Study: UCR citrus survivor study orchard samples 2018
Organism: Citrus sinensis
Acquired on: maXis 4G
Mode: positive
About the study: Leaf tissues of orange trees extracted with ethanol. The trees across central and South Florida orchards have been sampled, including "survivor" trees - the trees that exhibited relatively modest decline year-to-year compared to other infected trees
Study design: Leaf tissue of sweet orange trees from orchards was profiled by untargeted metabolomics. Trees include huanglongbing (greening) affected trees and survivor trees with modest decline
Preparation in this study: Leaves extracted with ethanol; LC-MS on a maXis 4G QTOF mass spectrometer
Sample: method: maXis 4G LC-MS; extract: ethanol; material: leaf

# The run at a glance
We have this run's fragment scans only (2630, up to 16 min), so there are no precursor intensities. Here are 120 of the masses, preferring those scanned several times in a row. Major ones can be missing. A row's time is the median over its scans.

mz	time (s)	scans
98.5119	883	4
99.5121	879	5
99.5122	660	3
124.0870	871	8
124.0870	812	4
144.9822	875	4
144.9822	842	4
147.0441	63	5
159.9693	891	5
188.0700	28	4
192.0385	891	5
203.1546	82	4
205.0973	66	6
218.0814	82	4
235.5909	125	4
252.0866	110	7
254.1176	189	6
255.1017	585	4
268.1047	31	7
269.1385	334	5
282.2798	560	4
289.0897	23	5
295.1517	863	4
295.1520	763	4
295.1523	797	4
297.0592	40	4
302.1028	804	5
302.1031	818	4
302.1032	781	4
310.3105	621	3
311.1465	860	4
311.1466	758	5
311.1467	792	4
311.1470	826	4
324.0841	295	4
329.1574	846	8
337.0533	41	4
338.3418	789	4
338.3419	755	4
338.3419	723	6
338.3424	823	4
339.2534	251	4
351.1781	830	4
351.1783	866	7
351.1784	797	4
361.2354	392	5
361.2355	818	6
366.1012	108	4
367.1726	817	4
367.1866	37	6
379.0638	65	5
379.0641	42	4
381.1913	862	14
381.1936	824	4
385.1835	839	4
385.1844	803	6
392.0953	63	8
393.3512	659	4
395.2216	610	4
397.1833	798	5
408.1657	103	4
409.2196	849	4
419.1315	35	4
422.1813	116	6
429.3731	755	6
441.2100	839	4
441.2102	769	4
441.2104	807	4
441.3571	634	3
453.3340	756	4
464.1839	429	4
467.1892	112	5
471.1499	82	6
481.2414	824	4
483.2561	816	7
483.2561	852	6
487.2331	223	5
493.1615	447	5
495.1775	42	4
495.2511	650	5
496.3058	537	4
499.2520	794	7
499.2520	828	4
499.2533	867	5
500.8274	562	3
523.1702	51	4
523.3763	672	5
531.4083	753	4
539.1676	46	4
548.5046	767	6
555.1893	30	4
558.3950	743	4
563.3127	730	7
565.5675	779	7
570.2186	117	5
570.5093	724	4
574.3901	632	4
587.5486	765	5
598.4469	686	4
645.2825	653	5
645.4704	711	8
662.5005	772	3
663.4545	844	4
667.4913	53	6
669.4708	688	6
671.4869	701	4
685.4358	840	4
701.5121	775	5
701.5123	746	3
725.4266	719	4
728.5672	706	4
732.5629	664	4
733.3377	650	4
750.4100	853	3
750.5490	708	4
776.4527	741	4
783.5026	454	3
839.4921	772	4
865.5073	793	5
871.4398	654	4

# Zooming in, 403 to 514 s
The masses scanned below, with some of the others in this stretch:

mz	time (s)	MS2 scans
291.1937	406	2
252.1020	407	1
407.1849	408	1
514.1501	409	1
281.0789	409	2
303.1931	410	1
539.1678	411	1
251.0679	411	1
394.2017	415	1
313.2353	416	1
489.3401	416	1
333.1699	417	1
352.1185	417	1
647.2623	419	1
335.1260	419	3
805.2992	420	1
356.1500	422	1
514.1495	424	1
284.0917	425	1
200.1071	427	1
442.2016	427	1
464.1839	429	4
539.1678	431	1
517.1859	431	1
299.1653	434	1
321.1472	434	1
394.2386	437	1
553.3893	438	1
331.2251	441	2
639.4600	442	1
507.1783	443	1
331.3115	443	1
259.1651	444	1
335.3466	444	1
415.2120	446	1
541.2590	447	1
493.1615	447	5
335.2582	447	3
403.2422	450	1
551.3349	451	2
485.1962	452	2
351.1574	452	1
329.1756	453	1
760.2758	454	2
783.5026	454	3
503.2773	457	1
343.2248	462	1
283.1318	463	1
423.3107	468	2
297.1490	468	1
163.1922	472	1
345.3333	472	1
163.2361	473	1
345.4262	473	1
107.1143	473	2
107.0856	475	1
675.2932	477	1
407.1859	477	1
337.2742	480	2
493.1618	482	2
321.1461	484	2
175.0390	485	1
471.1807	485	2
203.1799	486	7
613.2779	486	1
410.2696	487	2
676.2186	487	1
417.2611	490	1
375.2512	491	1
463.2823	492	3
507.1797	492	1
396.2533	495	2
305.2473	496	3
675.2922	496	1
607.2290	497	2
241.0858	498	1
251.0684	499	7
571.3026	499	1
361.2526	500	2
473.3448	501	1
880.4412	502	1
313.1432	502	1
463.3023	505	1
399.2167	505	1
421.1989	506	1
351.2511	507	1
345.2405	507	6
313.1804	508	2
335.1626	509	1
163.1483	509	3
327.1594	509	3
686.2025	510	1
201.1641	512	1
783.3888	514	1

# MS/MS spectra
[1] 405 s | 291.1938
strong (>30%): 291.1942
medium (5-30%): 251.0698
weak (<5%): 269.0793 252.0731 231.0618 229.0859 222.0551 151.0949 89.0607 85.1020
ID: Formula: undetermined. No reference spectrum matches.

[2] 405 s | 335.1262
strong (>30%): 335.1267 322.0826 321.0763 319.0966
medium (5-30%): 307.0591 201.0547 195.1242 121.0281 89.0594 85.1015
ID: Best ion formula, uncertain: C19H20NaO4+. Another ion of the same compound would help confirm this.

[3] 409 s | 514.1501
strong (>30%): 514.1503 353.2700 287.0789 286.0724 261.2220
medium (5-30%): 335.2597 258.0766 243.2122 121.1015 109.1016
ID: C29H24NO8+; most likely C29H23NO8 as [M+H]+. No structure assigned.

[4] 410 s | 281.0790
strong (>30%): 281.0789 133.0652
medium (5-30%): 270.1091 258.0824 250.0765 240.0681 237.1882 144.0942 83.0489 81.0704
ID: Best ion formula, uncertain: C15H14NaO4+. Possibly formed in the source.

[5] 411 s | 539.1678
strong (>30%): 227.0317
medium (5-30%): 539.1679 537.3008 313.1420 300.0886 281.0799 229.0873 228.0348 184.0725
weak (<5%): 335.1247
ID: Composition C30H28NaO8+; not identified further. This scan alone may not settle the call.
Possible structures for C15H14O4 [2M+Na]+ (probability): Xanthoxyletin, COc1c2c(cc3oc(=O)ccc13)OC(C)(C)C=C2 15%; Luvangetin, COc1c2c(cc3ccc(=O)oc13)C=CC(C)(C)O2 6%; Yangonin, COc1ccc(C=Cc2cc(OC)cc(=O)o2)cc1 5%; 5-Methoxyseselin, COc1cc2c(c3oc(=O)ccc13)C=CC(C)(C)O2 4%; something else 70%
Assigned peaks: 539.1679: precursor; 335.1247: C19H20NaO4+; 281.0799: C17H13O4+; 227.0317: C11H8NaO4+

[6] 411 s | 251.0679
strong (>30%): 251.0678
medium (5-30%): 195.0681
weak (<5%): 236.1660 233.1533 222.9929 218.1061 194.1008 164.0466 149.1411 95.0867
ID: Best ion formula, uncertain: C14H12NaO3+.

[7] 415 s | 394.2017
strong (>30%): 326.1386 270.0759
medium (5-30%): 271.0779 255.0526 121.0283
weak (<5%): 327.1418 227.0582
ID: Best ion formula, uncertain: C24H28NO4+.
Assigned peaks: 326.1386: C19H20NO4+; 270.0759: C15H12NO4+; 255.0526: C14H9NO4+•; 121.0283: C7H5O2+

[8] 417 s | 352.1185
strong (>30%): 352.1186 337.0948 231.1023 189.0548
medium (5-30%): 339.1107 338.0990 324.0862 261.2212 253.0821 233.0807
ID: C20H18NO5+; most likely C20H17NO5 as [M+H]+. No structure assigned.
Assigned peaks: 352.1186: precursor; 339.1107: C19H17NO5+•; 337.0948: C19H15NO5+•; 324.0862: C18H14NO5+; 233.0807: C13H13O4+; 231.1023: C14H15O3+; 189.0548: C11H9O3+

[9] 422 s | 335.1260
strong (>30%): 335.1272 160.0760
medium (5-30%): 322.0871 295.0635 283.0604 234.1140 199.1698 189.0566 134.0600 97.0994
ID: Likely calcium adduct ion: CaC13H24N2O4Na+.

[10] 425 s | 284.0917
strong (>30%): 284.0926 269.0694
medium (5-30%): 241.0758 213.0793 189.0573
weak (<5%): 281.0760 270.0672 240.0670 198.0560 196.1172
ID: Best ion formula, uncertain: C16H14NO4+.
Assigned peaks: 284.0926: precursor; 269.0694: C15H11NO4+•; 213.0793: C13H11NO2+•

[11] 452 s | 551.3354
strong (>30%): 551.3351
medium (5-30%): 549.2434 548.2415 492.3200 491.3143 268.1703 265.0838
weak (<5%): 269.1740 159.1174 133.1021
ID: C32H48NaO6+; most likely C32H48O6 as [M+Na]+. No structure assigned.

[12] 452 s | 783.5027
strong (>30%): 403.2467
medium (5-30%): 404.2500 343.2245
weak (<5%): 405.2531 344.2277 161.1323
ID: Best ion formula, uncertain: C44H72NaO10+. Likely class: Prenol lipids.
Assigned peaks: 343.2245: C20H32NaO3+; 161.1323: C12H17+

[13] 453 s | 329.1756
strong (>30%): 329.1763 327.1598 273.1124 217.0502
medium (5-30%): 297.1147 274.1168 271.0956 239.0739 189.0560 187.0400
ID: C20H25O4+; most likely C20H24O4 as [M+H]+. No structure assigned. This scan alone may not settle the call.
Possible structures for C20H24O4 [M+H]+ (probability): COc1cc2ccc(=O)oc2cc1OCC=C(C)CCC=C(C)C 15%; COc1cc2oc(=O)ccc2cc1OCC=C(C)CCC=C(C)C 12%; COc1ccc2cc(OCC=C(C)CCC=C(C)C)c(=O)oc2c1 4%; something else 69%
Assigned peaks: 329.1763: precursor; 273.1124: C16H17O4+; 271.0956: C16H15O4+; 217.0502: C12H9O4+

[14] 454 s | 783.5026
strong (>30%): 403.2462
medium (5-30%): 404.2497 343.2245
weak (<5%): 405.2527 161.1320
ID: Best ion formula, uncertain: C44H72NaO10+. Likely class: Prenol lipids.
Assigned peaks: 343.2245: C20H32NaO3+

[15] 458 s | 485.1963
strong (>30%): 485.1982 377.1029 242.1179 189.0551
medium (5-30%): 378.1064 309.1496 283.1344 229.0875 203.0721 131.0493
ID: C30H29O6+; most likely C30H28O6 as [M+H]+. No structure assigned. This scan alone may not settle the call.
Possible structures for C30H28O6 [M+H]+ (probability): Thamnosin, COc1cc2oc(=O)ccc2cc1C=CC1(C)CCC(C)=CC1c1cc2ccc(=O)oc2cc1OC 10%; something else 90%
Assigned peaks: 485.1982: precursor; 377.1029: C22H17O6+; 309.1496: C20H21O3+; 189.0551: C11H9O3+; 131.0493: C9H7O+

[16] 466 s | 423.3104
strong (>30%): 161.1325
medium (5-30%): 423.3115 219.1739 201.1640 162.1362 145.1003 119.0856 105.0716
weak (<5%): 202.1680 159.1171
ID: Best ion formula, uncertain: C25H43O5+.
Assigned peaks: 423.3115: precursor; 219.1739: C15H23O+; 201.1640: C15H21+; 161.1325: C12H17+; 159.1171: C12H15+; 145.1003: C11H13+; 119.0856: C9H11+

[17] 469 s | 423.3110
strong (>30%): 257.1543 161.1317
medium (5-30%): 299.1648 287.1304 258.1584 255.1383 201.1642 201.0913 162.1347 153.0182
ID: Best ion formula, uncertain: C25H43O5+. This scan alone may not settle the call. Much of the strong signal is not assigned to this ion.

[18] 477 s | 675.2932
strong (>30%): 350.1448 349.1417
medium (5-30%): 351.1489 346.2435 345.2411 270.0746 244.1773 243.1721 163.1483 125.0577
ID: Best ion formula, uncertain: C40H44NaO8+.
Assigned peaks: 270.0746: C12H14O7+•; 243.1721: C15H24NaO+; 163.1483: C12H19+; 125.0577: C5H10NaO2+

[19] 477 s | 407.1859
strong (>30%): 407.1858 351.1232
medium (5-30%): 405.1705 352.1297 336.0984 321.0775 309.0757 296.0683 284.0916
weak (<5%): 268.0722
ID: C25H27O5+; most likely C25H26O5 as [M+H]+. No structure assigned.
Assigned peaks: 407.1858: precursor; 352.1297: C21H20O5+•; 351.1232: C21H19O5+; 336.0984: C20H16O5+•; 309.0757: C18H13O5+; 296.0683: C17H12O5+•; 268.0722: C16H12O4+•

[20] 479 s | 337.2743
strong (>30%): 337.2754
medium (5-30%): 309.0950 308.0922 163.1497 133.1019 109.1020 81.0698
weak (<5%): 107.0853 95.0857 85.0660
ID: Composition C21H37O3+; not identified further.

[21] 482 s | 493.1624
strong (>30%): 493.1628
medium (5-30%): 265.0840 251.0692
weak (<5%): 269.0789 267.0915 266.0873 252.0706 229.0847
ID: C29H26NaO6+; most likely C29H26O6 as [M+Na]+. No structure assigned. Likely class: Coumarins and derivatives.
Assigned peaks: 493.1628: precursor; 265.0840: C15H14NaO3+; 251.0692: C16H11O3+

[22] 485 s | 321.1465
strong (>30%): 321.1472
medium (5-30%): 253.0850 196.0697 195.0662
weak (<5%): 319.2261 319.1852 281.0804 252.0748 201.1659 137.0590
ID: Best ion formula, uncertain: C19H22NaO3+.

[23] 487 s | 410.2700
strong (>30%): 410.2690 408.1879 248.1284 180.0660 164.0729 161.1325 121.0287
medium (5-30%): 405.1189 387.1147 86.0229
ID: Low-mass fragments fit 161.1325 C12H17+, 86.0229 C3H4NO2+. Formula: undetermined. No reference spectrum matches.

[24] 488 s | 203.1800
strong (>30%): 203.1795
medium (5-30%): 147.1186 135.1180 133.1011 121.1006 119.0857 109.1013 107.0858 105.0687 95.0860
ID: Composition C15H23+; not identified further.
Assigned peaks: 203.1795: precursor; 133.1011: C10H13+; 121.1006: C9H13+; 119.0857: C9H11+; 109.1013: C8H13+; 107.0858: C8H11+; 95.0860: C7H11+

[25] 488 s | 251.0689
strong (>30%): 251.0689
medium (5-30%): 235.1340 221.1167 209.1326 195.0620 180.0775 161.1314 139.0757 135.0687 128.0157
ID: Best ion formula, uncertain: C14H12NaO3+. Another ion of the same compound would help confirm this.

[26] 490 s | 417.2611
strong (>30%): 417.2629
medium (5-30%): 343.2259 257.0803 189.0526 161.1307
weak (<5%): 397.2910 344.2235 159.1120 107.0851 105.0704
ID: Composition C23H38NaO5+; not identified further.
Assigned peaks: 417.2629: precursor; 189.0526: C9H10NaO3+; 107.0851: C8H11+; 105.0704: C8H9+

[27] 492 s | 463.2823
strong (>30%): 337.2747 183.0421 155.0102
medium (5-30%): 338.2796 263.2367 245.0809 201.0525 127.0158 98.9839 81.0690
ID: Tentatively CCCCCC=CCC=CCCCCCCCC(=O)OCC(O)COP(=O)(O)OCC or a related isomer (C23H43O7P, [M+H]+). Likely class: Glycerophospholipids.
Possible structures for C23H43O7P [M+H]+ (probability): CCCCCC=CCC=CCCCCCCCC(=O)OCC(O)COP(=O)(O)OCC 41%; CCCCCC=CCC=CCCCCCCCC(=O)OC(CO)COP(=O)(O)OCC (in silico) 5%; something else 54%
Assigned peaks: 337.2747: C21H37O3+; 263.2367: C18H31O+; 201.0525: C5H14O6P+; 183.0421: C5H12O5P+; 155.0102: C3H8O5P+; 127.0158: C2H8O4P+; 98.9839: H4O4P+; 81.0690: C6H9+

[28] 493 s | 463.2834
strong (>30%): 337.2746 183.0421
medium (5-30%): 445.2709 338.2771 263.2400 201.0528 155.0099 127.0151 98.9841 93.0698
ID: Tentatively CCCCCC=CCC=CCCCCCCCC(=O)OCC(O)COP(=O)(O)OCC or a related isomer (C23H43O7P, [M+H]+). Likely class: Glycerophospholipids.
Possible structures for C23H43O7P [M+H]+ (probability): CCCCCC=CCC=CCCCCCCCC(=O)OCC(O)COP(=O)(O)OCC 41%; CCCCCC=CCC=CCCCCCCCC(=O)OC(CO)COP(=O)(O)OCC (in silico) 5%; something else 54%
Assigned peaks: 445.2709: C23H42O6P+; 337.2746: C21H37O3+; 201.0528: C5H14O6P+; 183.0421: C5H12O5P+; 155.0099: C3H8O5P+; 127.0151: C2H8O4P+; 98.9841: H4O4P+; 93.0698: C7H9+

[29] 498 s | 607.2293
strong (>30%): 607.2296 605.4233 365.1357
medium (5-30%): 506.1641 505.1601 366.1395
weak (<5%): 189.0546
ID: Best ion formula, uncertain: C35H36NaO8+.

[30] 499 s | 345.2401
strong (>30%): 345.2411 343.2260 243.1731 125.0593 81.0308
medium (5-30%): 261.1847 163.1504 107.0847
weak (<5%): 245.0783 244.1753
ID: Best ion formula, uncertain: C20H34NaO3+. This scan alone may not settle the call.
Assigned peaks: 345.2411: precursor; 261.1847: C17H25O2+; 243.1731: C17H23O+; 125.0593: C7H9O2+; 107.0847: C8H11+; 81.0308: C3H6NaO+

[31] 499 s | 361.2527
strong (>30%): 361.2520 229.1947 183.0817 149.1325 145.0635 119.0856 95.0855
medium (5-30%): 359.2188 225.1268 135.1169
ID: Tentative formulas, best first: C26H33O+ 0.59. Assuming C26H33O+: fragments: 229.1947 C17H25+, 225.1268 C16H17O+, 149.1325 C11H17+, 135.1169 C10H15+, 119.0856 C9H11+, 95.0855 C7H11+. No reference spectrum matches.

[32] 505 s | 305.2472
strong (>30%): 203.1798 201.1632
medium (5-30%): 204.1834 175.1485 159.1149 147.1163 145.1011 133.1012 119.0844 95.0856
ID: Composition C20H33O2+; not identified further.
Assigned peaks: 203.1798: C15H23+; 201.1632: C15H21+; 175.1485: C13H19+; 147.1163: C11H15+; 145.1011: C11H13+; 133.1012: C10H13+; 95.0856: C7H11+

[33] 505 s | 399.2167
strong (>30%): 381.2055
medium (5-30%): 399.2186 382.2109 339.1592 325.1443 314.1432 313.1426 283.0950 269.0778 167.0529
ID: C24H31O5+; most likely C24H30O5 as [M+H]+. No structure assigned. Likely class: Coumarins and derivatives.
Assigned peaks: 399.2186: precursor; 381.2055: C24H29O4+; 339.1592: C21H23O4+; 325.1443: C20H21O4+; 313.1426: C19H21O4+; 283.0950: C17H15O4+

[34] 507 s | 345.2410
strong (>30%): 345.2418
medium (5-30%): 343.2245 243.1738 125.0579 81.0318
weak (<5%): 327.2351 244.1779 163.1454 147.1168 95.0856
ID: Composition C20H34NaO3+; not identified further.
Possible structures for C20H34O3 [M+Na]+ (probability): CC(C)CC(=O)OC1CC(C)(C)C2CCC3(C)CC12CCC3O 6%; CC(C)CC(=O)OC1CC2(C)OC(C)(C)C1CC1C(C)CCC12 6%; CC1=CCC2(C)CCC(O)(C(C)C)C2C(OC(=O)CC(C)C)C1 4%; something else 84%
Assigned peaks: 345.2418: precursor; 243.1738: C17H23O+; 147.1168: C11H15+; 125.0579: C5H10NaO2+; 95.0856: C7H11+; 81.0318: C3H6NaO+

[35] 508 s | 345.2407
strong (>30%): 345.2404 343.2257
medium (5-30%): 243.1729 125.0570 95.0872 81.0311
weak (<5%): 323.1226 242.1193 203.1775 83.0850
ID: Composition C20H34NaO3+; not identified further.

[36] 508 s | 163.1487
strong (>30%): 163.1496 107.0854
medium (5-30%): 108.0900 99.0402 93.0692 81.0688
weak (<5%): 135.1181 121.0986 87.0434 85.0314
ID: Neutral losses: C4H8 to 107.0854. Low-mass fragments fit 107.0854 C8H11+, 93.0692 C7H9+. Formula: undetermined. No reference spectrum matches.

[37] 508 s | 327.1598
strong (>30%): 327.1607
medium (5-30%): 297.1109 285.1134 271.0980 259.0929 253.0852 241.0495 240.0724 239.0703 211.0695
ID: Composition C20H23O4+; not identified further. This scan alone may not settle the call.

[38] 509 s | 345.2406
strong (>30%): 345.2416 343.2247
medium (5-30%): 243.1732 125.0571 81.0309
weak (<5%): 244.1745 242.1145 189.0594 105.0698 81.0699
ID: Composition C20H34NaO3+; not identified further.
Possible structures for C20H34O3 [M+Na]+ (probability): CC(C)CC(=O)OC1CC(C)(C)C2CCC3(C)CC12CCC3O 6%; CC(C)CC(=O)OC1CC2(C)OC(C)(C)C1CC1C(C)CCC12 6%; CC1=CCC2(C)CCC(O)(C(C)C)C2C(OC(=O)CC(C)C)C1 4%; something else 84%
Assigned peaks: 345.2416: precursor; 243.1732: C17H23O+; 125.0571: C5H10NaO2+; 105.0698: C8H9+; 81.0699: C6H9+; 81.0309: C3H6NaO+

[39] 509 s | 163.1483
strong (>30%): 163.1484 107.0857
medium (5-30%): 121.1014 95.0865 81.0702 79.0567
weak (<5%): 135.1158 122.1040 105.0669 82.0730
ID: Composition C12H19+; not identified further. This scan alone may not settle the call.
Assigned peaks: 163.1484: precursor; 135.1158: C10H15+; 121.1014: C9H13+; 107.0857: C8H11+; 81.0702: C6H9+

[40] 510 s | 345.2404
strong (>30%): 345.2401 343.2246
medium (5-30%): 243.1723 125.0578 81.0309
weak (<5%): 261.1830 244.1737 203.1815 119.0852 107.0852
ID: C20H34NaO3+; most likely C20H34O3 as [M+Na]+. No structure assigned.

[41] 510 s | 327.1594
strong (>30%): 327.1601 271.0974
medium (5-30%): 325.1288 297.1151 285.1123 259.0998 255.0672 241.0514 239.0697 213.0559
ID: C20H23O4+; most likely C20H22O4 as [M+H]+. No structure assigned. This scan alone may not settle the call.
Possible structures for C20H22O4 [M+H]+ (probability): CC=CCc1c(C=Cc2ccc(O)c(OC)c2)cc(O)cc1OC 4%; Dentatin, C=CC(C)(C)c1c2c(c(OC)c3ccc(=O)oc13)C=CC(C)(C)O2 4%; COc1cc(C=Cc2cc(O)c(CC=C(C)C)c(O)c2)ccc1O 3%; something else 89%
Assigned peaks: 327.1601: precursor; 285.1123: C17H17O4+; 271.0974: C16H15O4+; 239.0697: C15H11O3+

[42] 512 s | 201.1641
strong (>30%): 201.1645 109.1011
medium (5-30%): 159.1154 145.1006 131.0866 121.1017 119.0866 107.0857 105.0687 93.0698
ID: Composition C15H21+; not identified further.
Assigned peaks: 201.1645: precursor; 145.1006: C11H13+; 121.1017: C9H13+; 109.1011: C8H13+; 107.0857: C8H11+; 93.0698: C7H9+

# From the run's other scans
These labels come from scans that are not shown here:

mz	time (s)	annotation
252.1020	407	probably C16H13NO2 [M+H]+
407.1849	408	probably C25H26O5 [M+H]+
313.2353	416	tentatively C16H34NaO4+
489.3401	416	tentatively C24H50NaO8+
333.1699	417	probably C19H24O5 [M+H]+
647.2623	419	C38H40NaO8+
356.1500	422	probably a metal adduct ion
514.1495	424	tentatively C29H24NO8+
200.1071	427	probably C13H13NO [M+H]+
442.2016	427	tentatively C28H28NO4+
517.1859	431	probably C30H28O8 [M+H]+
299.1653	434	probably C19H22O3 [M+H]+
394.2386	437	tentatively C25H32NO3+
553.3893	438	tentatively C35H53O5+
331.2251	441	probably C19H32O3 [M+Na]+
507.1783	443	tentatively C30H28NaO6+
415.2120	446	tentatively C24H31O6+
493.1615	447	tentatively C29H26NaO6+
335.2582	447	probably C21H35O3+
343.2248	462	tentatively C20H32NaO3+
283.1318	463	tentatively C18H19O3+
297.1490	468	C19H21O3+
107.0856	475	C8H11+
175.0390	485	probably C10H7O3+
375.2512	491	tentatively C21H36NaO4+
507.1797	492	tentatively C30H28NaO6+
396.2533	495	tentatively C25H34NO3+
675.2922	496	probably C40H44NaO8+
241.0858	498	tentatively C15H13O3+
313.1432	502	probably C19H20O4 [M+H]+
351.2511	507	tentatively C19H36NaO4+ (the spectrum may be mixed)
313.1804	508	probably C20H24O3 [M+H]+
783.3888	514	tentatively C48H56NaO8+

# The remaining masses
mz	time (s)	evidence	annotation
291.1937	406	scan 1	unknown
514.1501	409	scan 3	probably C29H23NO8 [M+H]+
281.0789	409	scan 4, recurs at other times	tentatively C15H14NaO4+ (perhaps background, or a peak's tail)
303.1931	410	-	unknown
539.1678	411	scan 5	probably C30H28NaO8+
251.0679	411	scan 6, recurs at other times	tentatively C14H12NaO3+ (perhaps background, or a peak's tail)
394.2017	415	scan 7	tentatively C24H28NO4+
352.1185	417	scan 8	probably C20H17NO5 [M+H]+
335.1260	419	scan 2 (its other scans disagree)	tentatively C19H20NaO4+
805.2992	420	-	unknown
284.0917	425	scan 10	tentatively C16H14NO4+
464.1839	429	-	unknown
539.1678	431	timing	probably [M+Na]+ of the molecule that gives 517.1859 (C30H28O8)
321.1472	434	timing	probably [M+Na]+ of the molecule that gives 299.1653 (C19H22O3)
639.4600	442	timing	probably [2M+Na]+ of the molecule that gives 331.2251 (C19H32O3)
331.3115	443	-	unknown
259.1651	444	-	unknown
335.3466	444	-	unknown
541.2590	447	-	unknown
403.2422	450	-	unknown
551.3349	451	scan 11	probably C32H48O6 [M+Na]+
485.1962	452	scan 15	probably C30H28O6 [M+H]+
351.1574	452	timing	probably [M+Na]+ of the molecule that gives 329.1756 (C20H24O4)
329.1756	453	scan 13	probably C20H24O4 [M+H]+
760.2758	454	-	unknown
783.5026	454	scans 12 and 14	tentatively C44H72NaO10+
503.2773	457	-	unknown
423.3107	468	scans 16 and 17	tentatively C25H43O5+
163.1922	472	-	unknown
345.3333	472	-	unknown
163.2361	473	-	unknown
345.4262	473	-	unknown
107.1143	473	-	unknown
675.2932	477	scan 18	tentatively C40H44NaO8+
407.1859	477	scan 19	probably C25H26O5 [M+H]+
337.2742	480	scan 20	probably C21H37O3+
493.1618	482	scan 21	probably C29H26O6 [M+Na]+
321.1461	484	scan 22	tentatively C19H22NaO3+
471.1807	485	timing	probably [M+H]+ of the molecule that gives 493.1618 (C29H26O6)
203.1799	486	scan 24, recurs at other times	C15H23+ (perhaps background, or a peak's tail)
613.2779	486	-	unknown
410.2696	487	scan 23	unknown
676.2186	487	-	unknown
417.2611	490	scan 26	C23H38NaO5+
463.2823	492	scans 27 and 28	tentatively CCCCCC=CCC=CCCCCCCCC(=O)OCC(O)COP(=O)(O)OCC or an isomer, C23H43O7P [M+H]+
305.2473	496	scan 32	C20H33O2+
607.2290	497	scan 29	tentatively C35H36NaO8+
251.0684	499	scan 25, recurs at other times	tentatively C14H12NaO3+ (perhaps background, or a peak's tail)
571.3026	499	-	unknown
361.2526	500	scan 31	unknown
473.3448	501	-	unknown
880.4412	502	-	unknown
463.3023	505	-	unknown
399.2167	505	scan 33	probably C24H30O5 [M+H]+
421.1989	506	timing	probably [M+Na]+ of the molecule that gives 399.2167 (C24H30O5)
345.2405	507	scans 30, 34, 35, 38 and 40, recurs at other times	probably C20H34O3 [M+Na]+ (perhaps background, or a peak's tail)
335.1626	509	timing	probably [M+Na]+ of the molecule that gives 313.1804 (C20H24O3)
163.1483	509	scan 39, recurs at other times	probably C12H19+ (perhaps background, or a peak's tail)
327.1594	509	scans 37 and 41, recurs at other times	probably C20H22O4 [M+H]+ (perhaps background, or a peak's tail)
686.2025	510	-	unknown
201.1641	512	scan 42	C15H21+

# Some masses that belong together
- At 431 s, 2 masses probably come from one molecule, C30H28O8: 517.1859 [M+H]+ and 539.1678 [M+Na]+.
- At 434 s, 2 masses probably come from one molecule, C19H22O3: 299.1653 [M+H]+ and 321.1472 [M+Na]+.
- At 441 s, 2 masses probably come from one molecule, C19H32O3: 331.2251 [M+Na]+ and 639.4600 [2M+Na]+.
- At 453 s, 2 masses probably come from one molecule, C20H24O4: 329.1756 [M+H]+ and 351.1574 [M+Na]+.
- At 482 s, 2 masses probably come from one molecule, C29H26O6: 493.1618 [M+Na]+ and 471.1807 [M+H]+.
- At 505 s, 2 masses probably come from one molecule, C24H30O5: 399.2167 [M+H]+ and 421.1989 [M+Na]+.
- At 508 s, 2 masses probably come from one molecule, C20H24O3: 313.1804 [M+H]+ and 335.1626 [M+Na]+.